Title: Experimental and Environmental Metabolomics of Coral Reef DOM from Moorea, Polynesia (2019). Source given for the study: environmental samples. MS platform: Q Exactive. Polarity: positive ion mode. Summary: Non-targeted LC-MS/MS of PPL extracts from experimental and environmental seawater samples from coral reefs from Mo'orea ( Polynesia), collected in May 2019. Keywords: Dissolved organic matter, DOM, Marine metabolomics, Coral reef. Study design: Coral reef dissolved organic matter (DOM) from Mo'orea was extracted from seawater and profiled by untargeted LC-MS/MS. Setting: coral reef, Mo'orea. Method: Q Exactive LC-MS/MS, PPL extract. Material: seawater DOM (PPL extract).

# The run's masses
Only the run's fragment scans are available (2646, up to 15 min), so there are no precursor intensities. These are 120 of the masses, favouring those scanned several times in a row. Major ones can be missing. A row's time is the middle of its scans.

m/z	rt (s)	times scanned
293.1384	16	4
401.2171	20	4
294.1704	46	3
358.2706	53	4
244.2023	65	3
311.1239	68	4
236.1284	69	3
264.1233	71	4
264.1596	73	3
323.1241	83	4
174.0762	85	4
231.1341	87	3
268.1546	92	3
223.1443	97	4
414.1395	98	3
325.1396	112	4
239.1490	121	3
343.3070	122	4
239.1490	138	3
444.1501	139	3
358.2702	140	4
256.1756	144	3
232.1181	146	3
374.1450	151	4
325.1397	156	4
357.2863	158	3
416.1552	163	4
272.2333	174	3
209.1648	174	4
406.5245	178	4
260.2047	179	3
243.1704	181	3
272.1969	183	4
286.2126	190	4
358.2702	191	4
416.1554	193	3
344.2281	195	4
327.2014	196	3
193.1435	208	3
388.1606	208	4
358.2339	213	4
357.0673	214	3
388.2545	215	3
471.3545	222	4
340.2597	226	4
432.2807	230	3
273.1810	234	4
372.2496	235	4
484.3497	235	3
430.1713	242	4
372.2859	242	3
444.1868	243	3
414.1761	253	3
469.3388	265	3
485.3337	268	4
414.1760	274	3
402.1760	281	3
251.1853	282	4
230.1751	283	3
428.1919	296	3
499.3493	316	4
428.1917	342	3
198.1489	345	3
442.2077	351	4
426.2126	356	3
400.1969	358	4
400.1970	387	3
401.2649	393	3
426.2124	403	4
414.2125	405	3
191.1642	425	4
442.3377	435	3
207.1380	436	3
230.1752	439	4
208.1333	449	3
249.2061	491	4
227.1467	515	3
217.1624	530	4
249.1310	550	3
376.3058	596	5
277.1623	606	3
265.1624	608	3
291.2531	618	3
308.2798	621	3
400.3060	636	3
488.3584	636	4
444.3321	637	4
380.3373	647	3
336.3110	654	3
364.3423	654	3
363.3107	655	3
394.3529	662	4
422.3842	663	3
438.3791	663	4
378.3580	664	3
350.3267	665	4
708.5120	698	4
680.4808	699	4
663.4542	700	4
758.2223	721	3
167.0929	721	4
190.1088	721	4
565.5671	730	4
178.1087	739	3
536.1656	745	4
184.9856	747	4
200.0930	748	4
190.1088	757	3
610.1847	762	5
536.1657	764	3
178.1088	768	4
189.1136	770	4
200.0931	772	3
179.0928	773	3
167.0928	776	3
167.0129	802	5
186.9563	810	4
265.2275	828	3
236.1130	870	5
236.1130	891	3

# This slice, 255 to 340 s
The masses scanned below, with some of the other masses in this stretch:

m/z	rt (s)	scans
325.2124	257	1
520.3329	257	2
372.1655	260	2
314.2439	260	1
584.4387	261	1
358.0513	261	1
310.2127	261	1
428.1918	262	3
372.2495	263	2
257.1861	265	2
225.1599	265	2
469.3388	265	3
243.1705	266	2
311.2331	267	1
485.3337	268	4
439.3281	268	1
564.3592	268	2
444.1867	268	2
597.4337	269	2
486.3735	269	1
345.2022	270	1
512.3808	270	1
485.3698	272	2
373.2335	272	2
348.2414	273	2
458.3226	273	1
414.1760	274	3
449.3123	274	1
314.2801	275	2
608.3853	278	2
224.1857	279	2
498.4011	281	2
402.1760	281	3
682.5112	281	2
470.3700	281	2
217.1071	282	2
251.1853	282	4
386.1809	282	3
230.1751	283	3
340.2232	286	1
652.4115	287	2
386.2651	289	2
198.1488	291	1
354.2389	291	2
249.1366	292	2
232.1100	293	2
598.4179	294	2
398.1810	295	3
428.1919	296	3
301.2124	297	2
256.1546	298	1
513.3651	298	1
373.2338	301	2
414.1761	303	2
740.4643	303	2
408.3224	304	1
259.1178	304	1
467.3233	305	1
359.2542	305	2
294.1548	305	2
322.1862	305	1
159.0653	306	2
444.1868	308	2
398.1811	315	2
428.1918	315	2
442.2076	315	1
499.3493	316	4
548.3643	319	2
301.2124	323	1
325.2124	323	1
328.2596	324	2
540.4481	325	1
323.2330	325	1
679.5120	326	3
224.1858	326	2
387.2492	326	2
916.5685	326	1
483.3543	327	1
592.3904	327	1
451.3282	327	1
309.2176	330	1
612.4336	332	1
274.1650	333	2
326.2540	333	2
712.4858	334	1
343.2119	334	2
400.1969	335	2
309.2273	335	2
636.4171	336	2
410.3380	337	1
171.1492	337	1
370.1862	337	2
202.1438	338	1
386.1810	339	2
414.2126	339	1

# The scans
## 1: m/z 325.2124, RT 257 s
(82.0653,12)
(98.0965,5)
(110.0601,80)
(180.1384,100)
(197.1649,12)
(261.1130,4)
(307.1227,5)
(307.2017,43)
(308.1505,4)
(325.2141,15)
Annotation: Composition C17H29N2O4+; not identified further. Estimated probability 0.99.
Annotated peaks: 325.2141 C17H29N2O4+ precursor; 307.2017 C17H27N2O3+ loss of H2O; 197.1649 C11H21N2O+ loss of C6H8O3; 180.1384 C11H18NO+ loss of C6H11NO3; 110.0601 C6H8NO+; 98.0965 C6H12N+; 82.0653 C5H8N+

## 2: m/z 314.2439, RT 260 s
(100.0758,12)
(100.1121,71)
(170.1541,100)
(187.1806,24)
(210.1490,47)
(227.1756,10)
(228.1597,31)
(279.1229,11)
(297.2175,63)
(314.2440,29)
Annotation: Ion C16H32N3O3+, likely [M+H]+ of C16H31N3O3; structure open. Estimated probability 0.93. Class: Fatty Acyls.
Annotated peaks: 314.2440 C16H32N3O3+ precursor; 297.2175 C16H29N2O3+ loss of NH3; 228.1597 C12H22NO3+ loss of C4H10N2; 227.1756 C12H23N2O2+ loss of C4H9NO; 210.1490 C12H20NO2+ loss of C4H12N2O; 187.1806 C10H23N2O+ loss of C6H9NO2; 170.1541 C10H20NO+ loss of C6H12N2O2; 100.1121 C6H14N+; 100.0758 C5H10NO+

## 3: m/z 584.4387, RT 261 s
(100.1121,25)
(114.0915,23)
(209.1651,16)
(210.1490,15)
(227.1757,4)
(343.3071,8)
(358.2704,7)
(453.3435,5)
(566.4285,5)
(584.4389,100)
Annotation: Ion C30H58N5O6+, likely [M+H]+ of C30H57N5O6; structure open. Estimated probability 0.99.
Annotated peaks: 584.4389 C30H58N5O6+ precursor; 566.4285 C30H56N5O5+ loss of H2O; 453.3435 C24H45N4O4+ loss of C6H13NO2; 358.2704 C18H36N3O4+; 343.3071 C18H39N4O2+; 227.1757 C12H23N2O2+; 210.1490 C12H20NO2+; 209.1651 C12H21N2O+; 114.0915 C6H12NO+; 100.1121 C6H14N+

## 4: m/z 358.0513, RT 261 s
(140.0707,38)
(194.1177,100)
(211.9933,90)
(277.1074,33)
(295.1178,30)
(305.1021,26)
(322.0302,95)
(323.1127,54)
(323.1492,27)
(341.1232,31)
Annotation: Reads as metal adduct ion. Estimated probability 0.55.

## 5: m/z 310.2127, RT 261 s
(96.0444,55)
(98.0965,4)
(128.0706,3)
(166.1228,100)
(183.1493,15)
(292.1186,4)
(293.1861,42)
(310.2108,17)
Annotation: Composition C16H28N3O3+; not identified further. Estimated probability 0.99.
Annotated peaks: 310.2108 C16H28N3O3+ precursor; 293.1861 C16H25N2O3+ loss of NH3; 183.1493 C10H19N2O+ loss of C6H9NO2; 166.1228 C10H16NO+ loss of C6H12N2O2; 98.0965 C6H12N+; 96.0444 C5H6NO+

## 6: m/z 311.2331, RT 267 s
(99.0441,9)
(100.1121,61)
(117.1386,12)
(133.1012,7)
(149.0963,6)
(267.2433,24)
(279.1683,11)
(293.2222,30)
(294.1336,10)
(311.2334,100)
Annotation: Ion C17H31N2O3+; neutral C17H30N2O3, RDBE 4; structure open.
Annotated peaks: 311.2334 C17H31N2O3+ precursor; 293.2222 C17H29N2O2+ loss of H2O; 267.2433 C16H31N2O+ loss of CO2; 149.0963 C10H13O+ loss of C7H18N2O2; 133.1012 C10H13+ loss of C7H18N2O3; 117.1386 C6H17N2+ loss of C11H14O3; 100.1121 C6H14N+; 99.0441 C5H7O2+

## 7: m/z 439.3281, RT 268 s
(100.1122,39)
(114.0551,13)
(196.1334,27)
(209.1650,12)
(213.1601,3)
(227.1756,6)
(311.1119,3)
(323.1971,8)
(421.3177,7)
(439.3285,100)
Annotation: Ion C23H43N4O4+, likely [M+H]+ of C23H42N4O4; structure open. Estimated probability 0.85.
Ranked candidates for C23H42N4O4 [M+H]+: 0.17 O=C1CCCCC(=O)NCCCCCCNC(=O)CCCC(=O)NCCCCCCN1 (in silico); 0.83 other
Annotated peaks: 439.3285 C23H43N4O4+ precursor; 421.3177 C23H41N4O3+ loss of H2O; 323.1971 C17H27N2O4+ loss of C6H16N2; 227.1756 C12H23N2O2+; 213.1601 C11H21N2O2+; 209.1650 C12H21N2O+; 196.1334 C11H18NO2+; 114.0551 C5H8NO2+; 100.1122 C6H14N+

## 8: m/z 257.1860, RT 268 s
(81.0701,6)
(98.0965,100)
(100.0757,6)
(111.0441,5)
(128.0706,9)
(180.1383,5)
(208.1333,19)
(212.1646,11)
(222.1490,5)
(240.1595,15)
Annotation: Ion C13H25N2O3+, likely [M+H]+ of C13H24N2O3; structure open. Estimated probability 0.89.
Annotated peaks: 240.1595 C13H22NO3+ loss of NH3; 222.1490 C13H20NO2+ loss of H2O + NH3; 212.1646 C12H22NO2+ loss of CH3NO; 208.1333 C12H18NO2+; 180.1383 C11H18NO+ loss of C2H7NO2; 128.0706 C6H10NO2+ loss of C7H15NO; 111.0441 C6H7O2+ loss of C7H18N2O; 100.0757 C5H10NO+ loss of C8H15NO2; 98.0965 C6H12N+ loss of C7H13NO3; 81.0701 C6H9+ loss of C7H16N2O3

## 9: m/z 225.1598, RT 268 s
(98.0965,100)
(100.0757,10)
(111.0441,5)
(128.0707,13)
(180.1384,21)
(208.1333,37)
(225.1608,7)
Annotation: Composition C12H21N2O2+; not identified further. Estimated probability 0.99.
Annotated peaks: 225.1608 C12H21N2O2+ precursor; 208.1333 C12H18NO2+ loss of NH3; 180.1384 C11H18NO+ loss of CH3NO; 128.0707 C6H10NO2+ loss of C6H11N; 111.0441 C6H7O2+ loss of C6H14N2; 100.0757 C5H10NO+ loss of C7H11NO; 98.0965 C6H12N+ loss of C6H9NO2

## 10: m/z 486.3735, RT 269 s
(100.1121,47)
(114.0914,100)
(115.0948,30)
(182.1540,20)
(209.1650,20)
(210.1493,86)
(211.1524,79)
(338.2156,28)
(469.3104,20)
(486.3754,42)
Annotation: Ion C25H49N4O5+, likely [M+H]+ of C25H48N4O5; structure open. The selected precursor is its M+1 isotope peak. Estimated probability 0.91.

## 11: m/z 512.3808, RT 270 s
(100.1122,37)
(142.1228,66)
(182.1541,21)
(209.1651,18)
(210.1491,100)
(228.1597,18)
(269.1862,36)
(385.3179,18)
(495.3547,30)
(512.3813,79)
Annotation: Ion C26H50N5O5+, likely [M+H]+ of C26H49N5O5; structure open. Estimated probability 0.98.
Annotated peaks: 512.3813 C26H50N5O5+ precursor; 495.3547 C26H47N4O5+ loss of NH3; 385.3179 C20H41N4O3+ loss of C6H9NO2; 269.1862 C14H25N2O3+; 228.1597 C12H22NO3+; 210.1491 C12H20NO2+; 209.1651 C12H21N2O+; 182.1541 C11H20NO+; 142.1228 C8H16NO+; 100.1122 C6H14N+

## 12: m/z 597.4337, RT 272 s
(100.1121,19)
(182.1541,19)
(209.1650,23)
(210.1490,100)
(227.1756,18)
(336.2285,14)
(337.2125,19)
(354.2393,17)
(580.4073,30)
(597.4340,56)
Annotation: Ion C30H57N6O6+, likely [M+H]+ of C30H56N6O6; structure open. Estimated probability 0.95.
Ranked candidates for C30H56N6O6 [M+H]+: 0.14 NC(=O)CCCCC(=O)NCCCCCCNC(=O)CCCCC(=O)NCCCCCCNC(=O)CCCCC(N)=O (in silico); 0.86 other
Annotated peaks: 597.4340 C30H57N6O6+ precursor; 580.4073 C30H54N5O6+ loss of NH3; 354.2393 C18H32N3O4+; 337.2125 C18H29N2O4+; 336.2285 C18H30N3O3+; 227.1756 C12H23N2O2+; 210.1490 C12H20NO2+; 209.1650 C12H21N2O+; 182.1541 C11H20NO+; 100.1121 C6H14N+

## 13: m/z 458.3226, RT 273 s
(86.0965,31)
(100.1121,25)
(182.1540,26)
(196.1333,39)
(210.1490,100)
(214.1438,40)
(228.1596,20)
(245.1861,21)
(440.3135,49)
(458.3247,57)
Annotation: Ion C23H44N3O6+, likely [M+H]+ of C23H43N3O6; structure open. Estimated probability 0.89.
Annotated peaks: 458.3247 C23H44N3O6+ precursor; 440.3135 C23H42N3O5+ loss of H2O; 245.1861 C12H25N2O3+; 228.1596 C12H22NO3+; 214.1438 C11H20NO3+; 210.1490 C12H20NO2+; 196.1333 C11H18NO2+; 182.1540 C11H20NO+; 100.1121 C6H14N+; 86.0965 C5H12N+

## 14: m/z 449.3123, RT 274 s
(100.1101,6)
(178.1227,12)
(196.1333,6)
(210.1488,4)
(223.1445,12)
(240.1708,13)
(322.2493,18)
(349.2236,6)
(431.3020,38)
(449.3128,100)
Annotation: Composition C24H41N4O4+; not identified further. Estimated probability 0.99.
Annotated peaks: 449.3128 C24H41N4O4+ precursor; 431.3020 C24H39N4O3+ loss of H2O; 349.2236 C18H29N4O3+ loss of C6H12O; 322.2493 C18H32N3O2+ loss of C6H9NO2; 240.1708 C12H22N3O2+; 223.1445 C12H19N2O2+; 210.1488 C12H20NO2+; 196.1333 C11H18NO2+; 178.1227 C11H16NO+

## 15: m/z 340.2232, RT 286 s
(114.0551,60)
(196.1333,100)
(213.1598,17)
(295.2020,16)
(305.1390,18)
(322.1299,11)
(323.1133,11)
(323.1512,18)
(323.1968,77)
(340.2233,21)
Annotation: Ion formula probably C17H30N3O4+. Estimated probability 0.85.
Annotated peaks: 340.2233 C17H30N3O4+ precursor; 323.1968 C17H27N2O4+ loss of NH3; 295.2020 C16H27N2O3+ loss of CH3NO; 213.1598 C11H21N2O2+ loss of C6H9NO2; 196.1333 C11H18NO2+ loss of C6H12N2O2; 114.0551 C5H8NO2+

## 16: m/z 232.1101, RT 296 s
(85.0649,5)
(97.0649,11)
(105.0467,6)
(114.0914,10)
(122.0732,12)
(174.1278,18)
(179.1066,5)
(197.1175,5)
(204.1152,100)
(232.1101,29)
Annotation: Composition C11H19ClNO2+; not identified further. Estimated probability 0.91.
Annotated peaks: 232.1101 C11H19ClNO2+ precursor; 204.1152 C10H19ClNO+ loss of CO; 122.0732 C5H13ClN+ loss of C6H6O2; 114.0914 C6H12NO+ loss of C5H7ClO; 105.0467 C5H10Cl+ loss of C6H9NO2; 97.0649 C6H9O+ loss of C5H10ClNO; 85.0649 C5H9O+ loss of C6H10ClNO

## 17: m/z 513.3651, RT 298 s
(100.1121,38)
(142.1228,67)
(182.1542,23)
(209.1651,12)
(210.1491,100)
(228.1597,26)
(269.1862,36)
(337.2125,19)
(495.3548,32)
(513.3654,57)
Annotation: Ion C26H49N4O6+, likely [M+H]+ of C26H48N4O6; structure open. Estimated probability 0.99.
Annotated peaks: 513.3654 C26H49N4O6+ precursor; 495.3548 C26H47N4O5+ loss of H2O; 337.2125 C18H29N2O4+ loss of C8H20N2O2; 269.1862 C14H25N2O3+; 228.1597 C12H22NO3+; 210.1491 C12H20NO2+; 209.1651 C12H21N2O+; 182.1542 C11H20NO+; 142.1228 C8H16NO+; 100.1121 C6H14N+

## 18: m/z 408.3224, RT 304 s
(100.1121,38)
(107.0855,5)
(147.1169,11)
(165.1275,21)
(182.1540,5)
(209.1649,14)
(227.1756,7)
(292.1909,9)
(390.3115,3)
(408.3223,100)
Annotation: Ion C23H42N3O3+, likely [M+H]+ of C23H41N3O3; structure open. Estimated probability 0.83.
Annotated peaks: 408.3223 C23H42N3O3+ precursor; 390.3115 C23H40N3O2+ loss of H2O; 292.1909 C17H26NO3+ loss of C6H16N2; 227.1756 C12H23N2O2+ loss of C11H19NO; 209.1649 C12H21N2O+ loss of C11H21NO2; 182.1540 C11H20NO+; 165.1275 C11H17O+; 147.1169 C11H15+; 107.0855 C8H11+; 100.1121 C6H14N+

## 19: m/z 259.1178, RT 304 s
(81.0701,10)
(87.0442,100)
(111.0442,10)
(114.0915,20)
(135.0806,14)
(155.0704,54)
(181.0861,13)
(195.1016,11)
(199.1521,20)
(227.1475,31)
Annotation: Ion C12H19O6+, likely [M+H]+ of C12H18O6; structure open. Estimated probability 0.96.
Annotated peaks: 195.1016 C11H15O3+ loss of CH2O2 + H2O; 181.0861 C10H13O3+ loss of C2H6O3; 155.0704 C8H11O3+ loss of C4H8O3; 135.0806 C9H11O+ loss of C3H8O5; 111.0442 C6H7O2+ loss of C6H12O4; 87.0442 C4H7O2+ loss of C8H12O4; 81.0701 C6H9+ loss of C6H10O6

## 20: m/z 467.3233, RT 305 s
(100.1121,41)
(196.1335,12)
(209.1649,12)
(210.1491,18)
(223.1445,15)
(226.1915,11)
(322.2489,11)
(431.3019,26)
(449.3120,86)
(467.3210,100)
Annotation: Ion C24H43N4O5+, likely [M+H]+ of C24H42N4O5; structure open. Estimated probability 0.91.
Annotated peaks: 467.3210 C24H43N4O5+ precursor; 449.3120 C24H41N4O4+ loss of H2O; 431.3019 C24H39N4O3+ loss of 2 H2O; 322.2489 C18H32N3O2+ loss of C6H11NO3; 226.1915 C12H24N3O+; 223.1445 C12H19N2O2+; 210.1491 C12H20NO2+; 209.1649 C12H21N2O+; 196.1335 C11H18NO2+; 100.1121 C6H14N+

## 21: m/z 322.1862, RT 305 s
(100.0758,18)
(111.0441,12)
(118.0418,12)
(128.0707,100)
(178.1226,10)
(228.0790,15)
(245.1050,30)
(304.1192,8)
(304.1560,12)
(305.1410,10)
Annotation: Ion formula probably C14H28NO7+. Another ion of the same compound would help confirm this. Estimated probability 0.75.
Annotated peaks: 178.1226 C11H16NO+; 118.0418 C8H6O+•; 111.0441 C6H7O2+

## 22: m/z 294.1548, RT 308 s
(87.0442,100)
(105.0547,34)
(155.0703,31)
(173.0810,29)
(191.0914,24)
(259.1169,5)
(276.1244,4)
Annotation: Tentatively 3R-[3R-(3R-Hydroxybutyryloxy)-butyryloxy)buteric acid, CC(O)CC(=O)OC(C)CC(=O)OC(C)CC(=O)O (C12H20O7, [M+NH4]+). Estimated probability 0.70.
Ranked candidates for C12H20O7 [M+NH4]+: 0.70 3R-[3R-(3R-Hydroxybutyryloxy)-butyryloxy)buteric acid, CC(O)CC(=O)OC(C)CC(=O)OC(C)CC(=O)O; 0.30 other
Annotated peaks: 259.1169 C12H19O6+ loss of H2O + NH3; 191.0914 C8H15O5+ loss of C4H9NO2; 173.0810 C8H13O4+ loss of C4H11NO3; 155.0703 C8H11O3+; 105.0547 C4H9O3+ loss of C8H15NO4; 87.0442 C4H7O2+

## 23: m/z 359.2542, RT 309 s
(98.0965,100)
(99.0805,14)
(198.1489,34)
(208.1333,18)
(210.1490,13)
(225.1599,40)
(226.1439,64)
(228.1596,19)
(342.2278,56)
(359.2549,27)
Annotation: Ion C18H35N2O5+, likely [M+H]+ of C18H34N2O5; structure open. Estimated probability 0.85.
Annotated peaks: 359.2549 C18H35N2O5+ precursor; 342.2278 C18H32NO5+ loss of NH3; 228.1596 C12H22NO3+ loss of C6H13NO2; 226.1439 C12H20NO3+ loss of C6H15NO2; 225.1599 C12H21N2O2+ loss of C6H14O3; 210.1490 C12H20NO2+ loss of C6H15NO3; 198.1489 C11H20NO2+ loss of C7H15NO3; 99.0805 C6H11O+; 98.0965 C6H12N+

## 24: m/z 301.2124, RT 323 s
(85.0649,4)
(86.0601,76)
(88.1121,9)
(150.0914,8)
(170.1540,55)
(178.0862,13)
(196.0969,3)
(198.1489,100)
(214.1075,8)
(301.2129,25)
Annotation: Ion C15H29N2O4+, likely [M+H]+ of C15H28N2O4; structure open. Estimated probability 1.00.
Ranked candidates for C15H28N2O4 [M+H]+: 0.13 CCCCCNC(=O)CCCCC(=O)NCCCC(=O)O (in silico); 0.87 other
Annotated peaks: 301.2129 C15H29N2O4+ precursor; 214.1075 C10H16NO4+ loss of C5H13N; 198.1489 C11H20NO2+ loss of C4H9NO2; 170.1540 C10H20NO+ loss of C5H9NO3; 150.0914 C9H12NO+; 88.1121 C5H14N+; 86.0601 C4H8NO+; 85.0649 C5H9O+

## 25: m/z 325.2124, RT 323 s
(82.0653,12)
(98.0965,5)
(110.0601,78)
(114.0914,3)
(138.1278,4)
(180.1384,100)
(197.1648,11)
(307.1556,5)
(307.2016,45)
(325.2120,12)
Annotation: Composition C17H29N2O4+; not identified further. Estimated probability 0.99.
Annotated peaks: 325.2120 C17H29N2O4+ precursor; 307.2016 C17H27N2O3+ loss of H2O; 197.1648 C11H21N2O+ loss of C6H8O3; 180.1384 C11H18NO+ loss of C6H11NO3; 110.0601 C6H8NO+; 98.0965 C6H12N+; 82.0653 C5H8N+

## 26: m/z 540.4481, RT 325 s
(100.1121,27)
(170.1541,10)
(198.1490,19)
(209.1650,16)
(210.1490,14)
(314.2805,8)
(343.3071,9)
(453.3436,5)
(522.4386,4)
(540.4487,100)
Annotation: Ion C29H58N5O4+, likely [M+H]+ of C29H57N5O4; structure open. Estimated probability 0.95.
Annotated peaks: 540.4487 C29H58N5O4+ precursor; 522.4386 C29H56N5O3+ loss of H2O; 453.3436 C24H45N4O4+ loss of C5H13N; 343.3071 C18H39N4O2+ loss of C11H19NO2; 314.2805 C17H36N3O2+; 210.1490 C12H20NO2+; 209.1650 C12H21N2O+; 198.1490 C11H20NO2+; 170.1541 C10H20NO+; 100.1121 C6H14N+

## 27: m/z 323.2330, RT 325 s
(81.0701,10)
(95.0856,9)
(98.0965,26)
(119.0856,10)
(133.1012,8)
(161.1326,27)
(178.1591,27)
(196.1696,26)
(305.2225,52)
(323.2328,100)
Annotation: Ion formula probably C18H31N2O3+. Estimated probability 0.67.
Annotated peaks: 323.2328 C18H31N2O3+ precursor; 305.2225 C18H29N2O2+ loss of H2O; 196.1696 C12H22NO+ loss of C6H9NO2; 178.1591 C12H20N+ loss of C6H11NO3; 161.1326 C12H17+ loss of C6H14N2O3; 133.1012 C10H13+ loss of C8H18N2O3; 119.0856 C9H11+; 98.0965 C6H12N+; 95.0856 C7H11+; 81.0701 C6H9+

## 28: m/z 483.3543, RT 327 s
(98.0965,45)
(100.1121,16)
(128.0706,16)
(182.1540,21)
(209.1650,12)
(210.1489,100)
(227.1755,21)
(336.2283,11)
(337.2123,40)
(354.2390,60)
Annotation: Ion C25H47N4O5+, likely [M+H]+ of C25H46N4O5; structure open. Estimated probability 0.88.
Annotated peaks: 354.2390 C18H32N3O4+ loss of C7H15NO; 337.2123 C18H29N2O4+ loss of C7H18N2O; 336.2283 C18H30N3O3+ loss of C7H17NO2; 227.1755 C12H23N2O2+; 210.1489 C12H20NO2+; 209.1650 C12H21N2O+; 182.1540 C11H20NO+; 128.0706 C6H10NO2+; 100.1121 C6H14N+; 98.0965 C6H12N+

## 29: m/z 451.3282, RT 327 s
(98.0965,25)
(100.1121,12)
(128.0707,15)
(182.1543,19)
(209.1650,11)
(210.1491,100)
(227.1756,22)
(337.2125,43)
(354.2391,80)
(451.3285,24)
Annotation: Composition C24H43N4O4+; not identified further. Estimated probability 0.98.
Annotated peaks: 451.3285 C24H43N4O4+ precursor; 354.2391 C18H32N3O4+ loss of C6H11N; 337.2125 C18H29N2O4+ loss of C6H14N2; 227.1756 C12H23N2O2+; 210.1491 C12H20NO2+; 209.1650 C12H21N2O+; 182.1543 C11H20NO+; 128.0707 C6H10NO2+; 100.1121 C6H14N+; 98.0965 C6H12N+

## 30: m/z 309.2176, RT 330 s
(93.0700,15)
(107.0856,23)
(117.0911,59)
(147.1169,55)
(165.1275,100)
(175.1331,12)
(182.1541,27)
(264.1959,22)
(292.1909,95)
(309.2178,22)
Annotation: Composition C17H29N2O3+; not identified further. Estimated probability 0.97.
Annotated peaks: 309.2178 C17H29N2O3+ precursor; 292.1909 C17H26NO3+ loss of NH3; 264.1959 C16H26NO2+ loss of CH3NO; 182.1541 C11H20NO+ loss of C6H9NO2; 175.1331 C9H19O3+ loss of C8H10N2; 165.1275 C11H17O+ loss of C6H12N2O2; 147.1169 C11H15+ loss of C6H14N2O3; 117.0911 C6H13O2+ loss of C11H16N2O; 107.0856 C8H11+; 93.0700 C7H9+

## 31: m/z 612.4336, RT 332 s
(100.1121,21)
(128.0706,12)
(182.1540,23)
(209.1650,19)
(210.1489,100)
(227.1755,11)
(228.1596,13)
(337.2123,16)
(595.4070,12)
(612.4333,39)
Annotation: Ion C31H58N5O7+, likely [M+H]+ of C31H57N5O7; structure open. Estimated probability 0.98.
Annotated peaks: 612.4333 C31H58N5O7+ precursor; 595.4070 C31H55N4O7+ loss of NH3; 337.2123 C18H29N2O4+; 228.1596 C12H22NO3+; 227.1755 C12H23N2O2+; 210.1489 C12H20NO2+; 209.1650 C12H21N2O+; 182.1540 C11H20NO+; 128.0706 C6H10NO2+; 100.1121 C6H14N+

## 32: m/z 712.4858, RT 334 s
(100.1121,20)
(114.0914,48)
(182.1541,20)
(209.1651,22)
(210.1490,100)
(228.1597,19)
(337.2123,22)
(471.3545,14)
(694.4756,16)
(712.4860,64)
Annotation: Ion C36H66N5O9+, likely [M+H]+ of C36H65N5O9; structure open. Estimated probability 0.98.
Ranked candidates for C36H65N5O9 [M+H]+: 0.44 O=C(O)CCCCCNC(=O)CCCCCNC(=O)CCCCCNC(=O)CCCCCNC(=O)CCCCCNC(=O)CCCCC(=O)O; 0.56 other
Annotated peaks: 712.4860 C36H66N5O9+ precursor; 694.4756 C36H64N5O8+ loss of H2O; 471.3545 C24H47N4O5+; 337.2123 C18H29N2O4+; 228.1597 C12H22NO3+; 210.1490 C12H20NO2+; 209.1651 C12H21N2O+; 182.1541 C11H20NO+; 114.0914 C6H12NO+; 100.1121 C6H14N+

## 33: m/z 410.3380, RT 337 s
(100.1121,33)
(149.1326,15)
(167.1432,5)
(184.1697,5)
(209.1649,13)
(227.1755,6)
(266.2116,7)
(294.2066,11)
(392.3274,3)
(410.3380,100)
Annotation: Ion formula probably C23H44N3O3+. Estimated probability 0.75.
Annotated peaks: 410.3380 C23H44N3O3+ precursor; 392.3274 C23H42N3O2+ loss of H2O; 294.2066 C17H28NO3+ loss of C6H16N2; 266.2116 C16H28NO2+ loss of C7H16N2O; 227.1755 C12H23N2O2+ loss of C11H21NO; 209.1649 C12H21N2O+; 184.1697 C11H22NO+; 167.1432 C11H19O+; 149.1326 C11H17+; 100.1121 C6H14N+

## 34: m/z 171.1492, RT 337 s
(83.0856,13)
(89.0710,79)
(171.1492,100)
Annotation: Ion C9H19N2O+, likely [M+H]+ of C9H18N2O; structure open. Estimated probability 0.94.
Ranked candidates for C9H18N2O [M+H]+: 0.08 2-amino-N-cyclohexylpropanamide, CC(N)C(=O)NC1CCCCC1; 0.04 2-(methylamino)-N-(1-methylcyclopentyl)acetamide, CNCC(=O)NC1(C)CCCC1; 0.04 1-Cyclohexyl-3-ethylurea, CCNC(=O)NC1CCCCC1; 0.84 other
Annotated peaks: 171.1492 C9H19N2O+ precursor; 89.0710 C3H9N2O+ loss of C6H10; 83.0856 C6H11+ loss of C3H8N2O

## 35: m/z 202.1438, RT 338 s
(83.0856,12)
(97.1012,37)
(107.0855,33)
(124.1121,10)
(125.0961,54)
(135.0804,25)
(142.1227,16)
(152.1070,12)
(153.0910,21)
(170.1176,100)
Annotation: Composition C10H20NO3+; not identified further. Estimated probability 1.00.
Annotated peaks: 170.1176 C9H16NO2+ loss of CH4O; 153.0910 C9H13O2+; 152.1070 C9H14NO+; 142.1227 C8H16NO+ loss of C2H4O2; 135.0804 C9H11O+; 125.0961 C8H13O+ loss of C2H7NO2; 124.1121 C8H14N+ loss of C2H6O3; 107.0855 C8H11+; 97.1012 C7H13+ loss of C3H7NO3; 83.0856 C6H11+ loss of C4H9NO3

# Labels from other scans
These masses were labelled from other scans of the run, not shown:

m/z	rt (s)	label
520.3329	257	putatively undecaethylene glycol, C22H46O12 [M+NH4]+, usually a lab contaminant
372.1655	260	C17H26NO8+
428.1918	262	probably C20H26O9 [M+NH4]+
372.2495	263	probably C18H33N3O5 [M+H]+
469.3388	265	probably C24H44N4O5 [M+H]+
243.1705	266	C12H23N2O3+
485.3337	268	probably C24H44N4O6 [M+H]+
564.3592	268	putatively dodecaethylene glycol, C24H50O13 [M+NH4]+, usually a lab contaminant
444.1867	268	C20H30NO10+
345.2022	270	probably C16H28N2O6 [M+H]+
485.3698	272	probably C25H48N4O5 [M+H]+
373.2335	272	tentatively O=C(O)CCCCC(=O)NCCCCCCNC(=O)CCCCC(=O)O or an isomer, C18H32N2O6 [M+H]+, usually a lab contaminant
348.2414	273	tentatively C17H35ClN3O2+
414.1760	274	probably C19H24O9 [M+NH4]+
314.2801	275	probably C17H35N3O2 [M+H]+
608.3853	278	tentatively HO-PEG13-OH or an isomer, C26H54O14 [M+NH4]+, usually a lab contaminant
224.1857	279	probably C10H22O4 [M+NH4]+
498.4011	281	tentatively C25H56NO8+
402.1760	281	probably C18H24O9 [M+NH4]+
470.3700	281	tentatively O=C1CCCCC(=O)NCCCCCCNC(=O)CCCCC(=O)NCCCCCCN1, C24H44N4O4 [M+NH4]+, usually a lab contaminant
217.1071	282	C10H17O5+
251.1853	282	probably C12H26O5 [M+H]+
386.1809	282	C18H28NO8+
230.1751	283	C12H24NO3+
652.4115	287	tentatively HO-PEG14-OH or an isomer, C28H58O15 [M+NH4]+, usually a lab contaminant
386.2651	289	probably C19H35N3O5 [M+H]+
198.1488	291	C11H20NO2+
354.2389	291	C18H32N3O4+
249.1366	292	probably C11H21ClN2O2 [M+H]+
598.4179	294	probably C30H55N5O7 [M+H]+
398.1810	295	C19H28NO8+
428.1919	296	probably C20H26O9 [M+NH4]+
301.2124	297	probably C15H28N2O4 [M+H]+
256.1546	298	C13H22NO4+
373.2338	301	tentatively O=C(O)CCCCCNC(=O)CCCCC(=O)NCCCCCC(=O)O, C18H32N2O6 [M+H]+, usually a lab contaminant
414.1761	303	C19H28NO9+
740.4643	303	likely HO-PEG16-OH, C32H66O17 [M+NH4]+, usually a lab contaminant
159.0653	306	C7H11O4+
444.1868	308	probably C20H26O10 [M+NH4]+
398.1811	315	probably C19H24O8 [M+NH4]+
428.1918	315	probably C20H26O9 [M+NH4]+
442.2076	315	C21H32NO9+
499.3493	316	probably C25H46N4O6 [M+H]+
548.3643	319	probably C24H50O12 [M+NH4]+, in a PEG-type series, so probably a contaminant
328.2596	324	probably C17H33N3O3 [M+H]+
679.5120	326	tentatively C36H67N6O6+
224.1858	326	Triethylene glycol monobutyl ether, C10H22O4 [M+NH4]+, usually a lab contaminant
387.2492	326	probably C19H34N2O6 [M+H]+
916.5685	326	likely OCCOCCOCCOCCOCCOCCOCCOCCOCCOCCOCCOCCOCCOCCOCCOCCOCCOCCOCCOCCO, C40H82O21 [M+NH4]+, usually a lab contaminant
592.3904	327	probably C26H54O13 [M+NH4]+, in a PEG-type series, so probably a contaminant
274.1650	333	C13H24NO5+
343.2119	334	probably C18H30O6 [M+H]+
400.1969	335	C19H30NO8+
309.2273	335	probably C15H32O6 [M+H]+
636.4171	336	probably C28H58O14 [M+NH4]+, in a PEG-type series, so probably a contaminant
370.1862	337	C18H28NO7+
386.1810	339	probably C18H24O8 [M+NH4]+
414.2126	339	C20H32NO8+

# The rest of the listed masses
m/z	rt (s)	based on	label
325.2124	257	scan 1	C17H29N2O4+
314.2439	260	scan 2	probably C16H31N3O3 [M+H]+
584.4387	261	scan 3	probably C30H57N5O6 [M+H]+
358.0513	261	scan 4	probably a metal adduct ion
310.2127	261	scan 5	C16H28N3O3+
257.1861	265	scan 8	probably C13H24N2O3 [M+H]+
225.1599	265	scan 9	C12H21N2O2+
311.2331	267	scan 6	C17H31N2O3+
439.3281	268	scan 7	probably C23H42N4O4 [M+H]+
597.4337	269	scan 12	probably C30H56N6O6 [M+H]+
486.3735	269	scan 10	perhaps an isotope peak of C25H49N4O5+
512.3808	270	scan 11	probably C26H49N5O5 [M+H]+
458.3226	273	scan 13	probably C23H43N3O6 [M+H]+
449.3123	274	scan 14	C24H41N4O4+
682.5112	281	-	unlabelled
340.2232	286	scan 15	tentatively C17H30N3O4+
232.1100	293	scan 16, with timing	probably [M+H-NH3]+ of the molecule that gives 249.1366 (C11H21ClN2O2)
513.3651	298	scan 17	probably C26H48N4O6 [M+H]+
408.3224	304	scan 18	probably C23H41N3O3 [M+H]+
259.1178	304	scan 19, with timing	probably [M+H-H2O]+ of the molecule that gives 294.1548 (C12H20O7)
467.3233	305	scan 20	probably C24H42N4O5 [M+H]+
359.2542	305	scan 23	probably C18H34N2O5 [M+H]+
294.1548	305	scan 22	tentatively 3R-[3R-(3R-Hydroxybutyryloxy)-butyryloxy)buteric acid, C12H20O7 [M+NH4]+
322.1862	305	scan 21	tentatively C14H28NO7+
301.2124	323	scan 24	probably C15H28N2O4 [M+H]+
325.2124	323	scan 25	C17H29N2O4+
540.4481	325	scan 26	probably C29H57N5O4 [M+H]+
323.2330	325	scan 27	tentatively C18H31N2O3+
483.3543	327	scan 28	probably C25H46N4O5 [M+H]+
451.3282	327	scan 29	C24H43N4O4+
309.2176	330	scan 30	C17H29N2O3+
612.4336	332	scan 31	probably C31H57N5O7 [M+H]+
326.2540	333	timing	probably [M+NH4]+ of the molecule that gives 309.2273 (C15H32O6)
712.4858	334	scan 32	probably C36H65N5O9 [M+H]+
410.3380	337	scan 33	tentatively C23H44N3O3+
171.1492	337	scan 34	probably C9H18N2O [M+H]+
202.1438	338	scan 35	C10H20NO3+

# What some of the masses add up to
- At 292 s, 2 masses probably come from one molecule, C11H21ClN2O2: 249.1366 [M+H]+ and 232.1100 [M+H-NH3]+.
- At 305 s, 2 masses probably come from one molecule, tentatively 3R-[3R-(3R-Hydroxybutyryloxy)-butyryloxy)buteric acid (C12H20O7): 294.1548 [M+NH4]+ and 259.1178 [M+H-H2O]+.
- At 335 s, 2 masses probably come from one molecule, C15H32O6: 309.2273 [M+H]+ and 326.2540 [M+NH4]+.